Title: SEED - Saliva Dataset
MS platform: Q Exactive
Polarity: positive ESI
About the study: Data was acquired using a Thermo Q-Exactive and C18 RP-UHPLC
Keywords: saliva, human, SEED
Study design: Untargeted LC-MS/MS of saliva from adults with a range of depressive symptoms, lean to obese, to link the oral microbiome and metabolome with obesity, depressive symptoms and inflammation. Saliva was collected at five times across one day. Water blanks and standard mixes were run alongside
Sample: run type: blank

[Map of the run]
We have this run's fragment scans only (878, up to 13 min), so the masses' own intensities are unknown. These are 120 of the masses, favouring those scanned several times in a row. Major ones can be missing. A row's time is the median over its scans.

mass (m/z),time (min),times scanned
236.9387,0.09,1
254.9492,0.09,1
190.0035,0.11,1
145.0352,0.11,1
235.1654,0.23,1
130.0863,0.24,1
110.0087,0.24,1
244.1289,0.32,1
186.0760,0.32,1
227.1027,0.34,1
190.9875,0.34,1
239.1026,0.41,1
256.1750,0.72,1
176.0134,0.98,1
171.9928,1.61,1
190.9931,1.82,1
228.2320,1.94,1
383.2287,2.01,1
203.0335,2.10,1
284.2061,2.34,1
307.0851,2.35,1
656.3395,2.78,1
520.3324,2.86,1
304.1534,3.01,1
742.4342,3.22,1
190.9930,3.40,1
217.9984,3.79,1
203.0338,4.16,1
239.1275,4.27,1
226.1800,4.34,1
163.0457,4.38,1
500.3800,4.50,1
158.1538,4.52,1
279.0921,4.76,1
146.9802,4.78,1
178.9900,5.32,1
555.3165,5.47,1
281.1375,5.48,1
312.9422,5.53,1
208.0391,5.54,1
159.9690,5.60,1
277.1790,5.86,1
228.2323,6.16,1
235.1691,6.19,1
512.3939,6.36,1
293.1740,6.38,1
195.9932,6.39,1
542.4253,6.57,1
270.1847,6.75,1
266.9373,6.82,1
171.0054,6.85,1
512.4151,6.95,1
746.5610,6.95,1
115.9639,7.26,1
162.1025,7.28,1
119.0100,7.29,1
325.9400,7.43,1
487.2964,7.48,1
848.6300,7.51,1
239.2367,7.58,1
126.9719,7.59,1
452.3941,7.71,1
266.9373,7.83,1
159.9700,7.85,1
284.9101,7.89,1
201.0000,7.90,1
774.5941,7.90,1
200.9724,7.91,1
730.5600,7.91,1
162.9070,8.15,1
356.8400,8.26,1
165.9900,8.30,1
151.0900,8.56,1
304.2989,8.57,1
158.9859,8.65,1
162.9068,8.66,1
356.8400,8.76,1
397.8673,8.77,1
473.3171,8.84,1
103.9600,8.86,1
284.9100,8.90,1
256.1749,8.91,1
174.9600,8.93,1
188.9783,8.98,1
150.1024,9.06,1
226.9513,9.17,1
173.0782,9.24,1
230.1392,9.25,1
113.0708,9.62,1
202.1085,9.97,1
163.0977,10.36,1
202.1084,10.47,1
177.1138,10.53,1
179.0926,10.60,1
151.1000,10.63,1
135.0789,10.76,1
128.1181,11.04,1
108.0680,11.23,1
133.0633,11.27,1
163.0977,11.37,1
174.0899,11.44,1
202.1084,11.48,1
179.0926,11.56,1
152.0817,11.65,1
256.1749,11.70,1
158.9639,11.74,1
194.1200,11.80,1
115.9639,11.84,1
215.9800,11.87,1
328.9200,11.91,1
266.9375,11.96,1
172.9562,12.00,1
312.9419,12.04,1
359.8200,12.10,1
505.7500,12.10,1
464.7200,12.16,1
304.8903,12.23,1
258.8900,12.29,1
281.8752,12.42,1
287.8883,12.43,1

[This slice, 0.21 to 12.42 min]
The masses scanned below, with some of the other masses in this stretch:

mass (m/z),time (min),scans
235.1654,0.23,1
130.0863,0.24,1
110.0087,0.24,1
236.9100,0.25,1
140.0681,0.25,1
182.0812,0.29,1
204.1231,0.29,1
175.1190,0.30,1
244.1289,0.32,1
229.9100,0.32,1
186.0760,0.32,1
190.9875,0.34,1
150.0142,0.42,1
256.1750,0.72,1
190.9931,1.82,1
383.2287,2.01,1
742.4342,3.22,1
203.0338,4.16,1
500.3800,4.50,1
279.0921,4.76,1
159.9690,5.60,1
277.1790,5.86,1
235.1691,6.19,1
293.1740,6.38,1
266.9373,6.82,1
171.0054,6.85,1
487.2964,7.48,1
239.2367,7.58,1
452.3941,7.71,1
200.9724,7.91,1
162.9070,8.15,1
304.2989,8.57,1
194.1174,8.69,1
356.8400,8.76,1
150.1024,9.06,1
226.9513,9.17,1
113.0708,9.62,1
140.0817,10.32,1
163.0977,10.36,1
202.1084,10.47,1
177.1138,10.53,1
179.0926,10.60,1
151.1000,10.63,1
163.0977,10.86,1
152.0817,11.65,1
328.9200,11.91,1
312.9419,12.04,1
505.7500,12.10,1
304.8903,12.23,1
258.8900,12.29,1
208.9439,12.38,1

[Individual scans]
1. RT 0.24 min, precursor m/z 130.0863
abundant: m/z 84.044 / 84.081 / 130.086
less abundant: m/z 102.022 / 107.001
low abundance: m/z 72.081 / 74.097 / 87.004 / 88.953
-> Mass differences fit CH2O2 to 84.081, C2H6O to 84.044. Likely formula C6H11NO2 ([M+H]+, ion C6H12NO2+). A better scan would help confirm this.
Possible structures for C6H11NO2 [M+H]+ (probability):
- Pipecolic acid, O=C(O)C1CCCCN1, p=30%
- N-Methyl-L-proline, CN1CCCC1C(=O)O, p=3%
- 4-Methyl-2-pyroolidine carboxylic acid, CC1CNC(C(=O)O)C1, p=3%
- not listed, p=64%

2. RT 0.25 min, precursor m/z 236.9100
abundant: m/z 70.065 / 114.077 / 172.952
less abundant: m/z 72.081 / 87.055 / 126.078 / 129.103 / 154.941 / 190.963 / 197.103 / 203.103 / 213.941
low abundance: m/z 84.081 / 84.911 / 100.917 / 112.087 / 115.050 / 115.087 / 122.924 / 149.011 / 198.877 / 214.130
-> Reads as inorganic or metal-containing ion. A better scan would help confirm this.

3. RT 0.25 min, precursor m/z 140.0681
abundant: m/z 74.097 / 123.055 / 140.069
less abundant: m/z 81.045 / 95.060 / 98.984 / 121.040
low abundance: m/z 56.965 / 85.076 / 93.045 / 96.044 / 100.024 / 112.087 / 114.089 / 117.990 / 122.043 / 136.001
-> By mass alone: 95.060 C5H7N2+, 93.045 C5H5N2+, 81.045 C4H5N2+. No confident formula. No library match.

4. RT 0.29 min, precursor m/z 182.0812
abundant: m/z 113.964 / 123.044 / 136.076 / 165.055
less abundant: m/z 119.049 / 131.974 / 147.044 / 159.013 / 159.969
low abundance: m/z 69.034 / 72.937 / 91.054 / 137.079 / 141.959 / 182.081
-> Mass differences fit NH3 to 165.055, H2O + NH3 to 147.044, CH2O2 to 136.076. Fragments: 165.055 C9H9O3+, 147.044 C9H7O2+, 136.076 C8H10NO+, 123.044 C7H7O2+, 119.049 C8H7O+, 69.034 C4H5O+. Likely Tyrosine, NC(Cc1ccc(O)cc1)C(=O)O (C9H11NO3, [M+H]+).
Possible structures for C9H11NO3 [M+H]+ (probability):
- Tyrosine, NC(Cc1ccc(O)cc1)C(=O)O, p=76%
- not listed, p=24%

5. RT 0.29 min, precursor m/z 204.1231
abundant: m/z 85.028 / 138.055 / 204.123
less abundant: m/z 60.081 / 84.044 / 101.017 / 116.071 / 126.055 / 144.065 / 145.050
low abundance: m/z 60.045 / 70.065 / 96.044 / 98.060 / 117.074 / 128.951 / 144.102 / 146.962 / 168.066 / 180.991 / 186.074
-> Mass differences fit C3H9N to 145.050. [M]+ of C9H18NO4; a weak lead is Acetylcarnitine, CC(=O)OC(CC(=O)O)C[N+](C)(C)C or something close to it.

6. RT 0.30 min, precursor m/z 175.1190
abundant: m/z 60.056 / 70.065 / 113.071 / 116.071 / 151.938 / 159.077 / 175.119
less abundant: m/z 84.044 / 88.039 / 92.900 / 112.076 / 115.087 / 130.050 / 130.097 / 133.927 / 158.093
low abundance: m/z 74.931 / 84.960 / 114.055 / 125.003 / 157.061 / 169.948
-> Mass differences fit NH3 to 158.093, CH3NO to 130.097. Tentatively Arginine, NC(N)=NCCCC(N)C(=O)O (C6H14N4O2, [M+H]+).
Possible structures for C6H14N4O2 [M+H]+ (probability):
- Arginine, NC(N)=NCCCC(N)C(=O)O, p=70%
- not listed, p=30%

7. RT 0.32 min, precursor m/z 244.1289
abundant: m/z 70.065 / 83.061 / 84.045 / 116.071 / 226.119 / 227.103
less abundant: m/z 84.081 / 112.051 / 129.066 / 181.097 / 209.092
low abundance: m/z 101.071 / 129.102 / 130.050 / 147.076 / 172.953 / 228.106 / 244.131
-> Mass differences fit NH3 to 227.103, H2O to 226.119, H2O + NH3 to 209.092. Fragments: 227.103 C10H15N2O4+, 226.119 C10H16N3O3+, 116.071 C5H10NO2+, 70.065 C4H8N+. [M+H]+ of C10H17N3O4; a weak lead is glutaminylproline, NC(=O)CCC(N)C(=O)N1CCCC1C(=O)O or something close to it.

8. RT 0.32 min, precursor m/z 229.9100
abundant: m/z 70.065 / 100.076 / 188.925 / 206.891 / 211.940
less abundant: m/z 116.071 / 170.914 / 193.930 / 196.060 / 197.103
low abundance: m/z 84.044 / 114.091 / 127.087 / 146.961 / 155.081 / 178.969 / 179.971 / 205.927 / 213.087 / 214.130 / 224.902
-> No confident formula. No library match.

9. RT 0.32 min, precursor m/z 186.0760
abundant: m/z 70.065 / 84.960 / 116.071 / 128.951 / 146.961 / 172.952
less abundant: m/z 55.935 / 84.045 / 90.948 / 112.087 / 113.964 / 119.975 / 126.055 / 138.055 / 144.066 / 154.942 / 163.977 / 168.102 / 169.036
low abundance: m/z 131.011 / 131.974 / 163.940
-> Mass differences fit C2H2O to 144.066, C2H4O2 to 126.055. Peaks explained: 144.066 C6H10NO3+, 138.055 C7H8NO2+, 126.055 C6H8NO2+, 116.071 C5H10NO2+, 84.045 C4H6NO+, 70.065 C4H8N+. Best ion formula, uncertain: C8H12NO4+.

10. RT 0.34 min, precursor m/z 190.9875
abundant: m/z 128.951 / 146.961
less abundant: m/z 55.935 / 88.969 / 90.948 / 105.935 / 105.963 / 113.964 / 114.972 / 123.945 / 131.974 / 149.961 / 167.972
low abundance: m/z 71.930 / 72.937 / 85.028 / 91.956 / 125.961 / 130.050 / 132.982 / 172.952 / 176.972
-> Reads as inorganic or metal-containing ion.

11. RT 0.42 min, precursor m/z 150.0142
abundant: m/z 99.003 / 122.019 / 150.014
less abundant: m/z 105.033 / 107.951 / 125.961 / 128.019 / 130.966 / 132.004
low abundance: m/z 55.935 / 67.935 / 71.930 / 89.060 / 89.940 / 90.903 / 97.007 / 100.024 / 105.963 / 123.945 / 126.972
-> Mass differences fit H2O to 132.004, CO to 122.019. No confident formula. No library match.

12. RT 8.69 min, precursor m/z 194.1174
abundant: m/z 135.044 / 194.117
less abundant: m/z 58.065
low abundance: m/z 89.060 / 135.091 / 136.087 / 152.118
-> Peaks explained: 135.044 C8H7O2+, 58.065 C3H8N+. Ion formula C11H16NO2+; adduct and structure open.
Possible structures for C11H16NO2 [M]+ (probability):
- (4-carboxyphenyl)methyl-trimethylazanium, C[N+](C)(C)Cc1ccc(C(=O)O)cc1, p=41%
- not listed, p=59%

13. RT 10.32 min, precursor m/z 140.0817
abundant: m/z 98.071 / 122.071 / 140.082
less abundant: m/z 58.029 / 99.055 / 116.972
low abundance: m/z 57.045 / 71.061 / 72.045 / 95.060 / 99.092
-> Ion formula C6H10N3O+; adduct and structure open.

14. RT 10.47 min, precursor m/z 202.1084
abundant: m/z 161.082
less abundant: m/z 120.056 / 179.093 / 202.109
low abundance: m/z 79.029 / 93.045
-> Fragment formulas: 161.082 C8H9N4+, 120.056 C6H6N3+, 93.045 C5H5N2+, 79.029 C4H3N2+. Ion formula C10H12N5+; adduct and structure open.

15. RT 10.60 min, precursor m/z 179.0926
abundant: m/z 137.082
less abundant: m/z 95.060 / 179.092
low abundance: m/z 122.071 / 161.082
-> Peaks explained: 161.082 C8H9N4+, 137.082 C6H9N4+, 95.060 C5H7N2+. Ion formula C8H11N4O+; adduct and structure open.

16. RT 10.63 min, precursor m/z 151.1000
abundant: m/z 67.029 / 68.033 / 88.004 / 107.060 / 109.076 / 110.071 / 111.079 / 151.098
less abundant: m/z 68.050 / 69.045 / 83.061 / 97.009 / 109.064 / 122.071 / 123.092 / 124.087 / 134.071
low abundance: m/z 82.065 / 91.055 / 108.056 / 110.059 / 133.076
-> Ion formula C7H11N4+; adduct and structure open.

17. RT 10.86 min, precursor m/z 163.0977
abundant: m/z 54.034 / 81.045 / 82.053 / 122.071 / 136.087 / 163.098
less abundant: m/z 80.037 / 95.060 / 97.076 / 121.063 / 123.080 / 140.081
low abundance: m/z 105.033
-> Ion formula C8H11N4+; adduct and structure open.

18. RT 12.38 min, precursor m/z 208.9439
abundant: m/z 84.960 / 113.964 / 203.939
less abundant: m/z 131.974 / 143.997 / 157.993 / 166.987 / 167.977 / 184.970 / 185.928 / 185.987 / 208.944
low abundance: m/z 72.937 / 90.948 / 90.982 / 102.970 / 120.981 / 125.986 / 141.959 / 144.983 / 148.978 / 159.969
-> Reads as inorganic or metal-containing ion.

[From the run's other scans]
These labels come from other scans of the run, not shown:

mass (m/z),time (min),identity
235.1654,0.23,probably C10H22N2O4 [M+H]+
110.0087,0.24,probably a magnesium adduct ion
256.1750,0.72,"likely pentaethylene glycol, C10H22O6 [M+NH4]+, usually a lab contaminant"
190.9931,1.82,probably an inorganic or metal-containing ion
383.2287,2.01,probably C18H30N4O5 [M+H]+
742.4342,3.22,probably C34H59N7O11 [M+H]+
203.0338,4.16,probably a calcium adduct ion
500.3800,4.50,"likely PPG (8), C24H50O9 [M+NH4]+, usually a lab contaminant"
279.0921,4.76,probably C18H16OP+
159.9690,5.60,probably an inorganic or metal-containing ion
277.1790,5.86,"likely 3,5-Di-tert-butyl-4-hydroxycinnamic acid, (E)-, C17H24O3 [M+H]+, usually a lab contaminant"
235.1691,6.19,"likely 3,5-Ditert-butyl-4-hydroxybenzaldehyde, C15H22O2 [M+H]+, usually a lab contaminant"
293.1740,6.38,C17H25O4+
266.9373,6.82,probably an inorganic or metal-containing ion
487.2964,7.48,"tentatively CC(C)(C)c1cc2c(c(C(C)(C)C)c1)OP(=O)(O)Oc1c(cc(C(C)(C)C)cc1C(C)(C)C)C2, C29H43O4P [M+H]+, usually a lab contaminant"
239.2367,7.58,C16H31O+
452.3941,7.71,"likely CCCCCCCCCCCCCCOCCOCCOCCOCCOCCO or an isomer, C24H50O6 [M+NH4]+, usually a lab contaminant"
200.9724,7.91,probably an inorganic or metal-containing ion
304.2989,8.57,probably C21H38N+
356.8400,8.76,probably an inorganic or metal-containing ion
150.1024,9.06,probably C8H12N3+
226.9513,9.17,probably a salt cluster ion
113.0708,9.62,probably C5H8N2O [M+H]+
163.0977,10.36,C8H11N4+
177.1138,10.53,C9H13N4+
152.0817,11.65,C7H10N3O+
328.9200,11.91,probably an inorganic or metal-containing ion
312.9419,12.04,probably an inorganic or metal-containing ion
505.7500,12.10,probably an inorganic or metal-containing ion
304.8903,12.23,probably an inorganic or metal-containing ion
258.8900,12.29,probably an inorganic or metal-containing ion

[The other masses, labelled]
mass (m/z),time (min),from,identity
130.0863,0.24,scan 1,probably C6H11NO2 [M+H]+
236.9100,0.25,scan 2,probably an inorganic or metal-containing ion
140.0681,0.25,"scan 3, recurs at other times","unknown (perhaps background, or a peak's tail)"
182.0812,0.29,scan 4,"likely Tyrosine, C9H11NO3 [M+H]+"
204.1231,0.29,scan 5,"tentatively Acetylcarnitine or an isomer, C9H18NO4 [M]+"
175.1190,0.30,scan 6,"tentatively Arginine, C6H14N4O2 [M+H]+"
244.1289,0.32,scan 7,"tentatively glutaminylproline or an isomer, C10H17N3O4 [M+H]+"
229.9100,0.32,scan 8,unknown
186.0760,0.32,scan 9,tentatively C8H12NO4+
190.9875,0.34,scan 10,probably an inorganic or metal-containing ion
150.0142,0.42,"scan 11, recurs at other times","unknown (perhaps background, or a peak's tail)"
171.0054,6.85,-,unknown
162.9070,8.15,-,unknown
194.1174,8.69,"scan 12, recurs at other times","C11H16NO2+ (perhaps background, or a peak's tail)"
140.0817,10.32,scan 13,C6H10N3O+
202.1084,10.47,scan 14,C10H12N5+
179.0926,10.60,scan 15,C8H11N4O+
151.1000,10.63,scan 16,C7H11N4+
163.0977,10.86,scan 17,C8H11N4+
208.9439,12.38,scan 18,probably an inorganic or metal-containing ion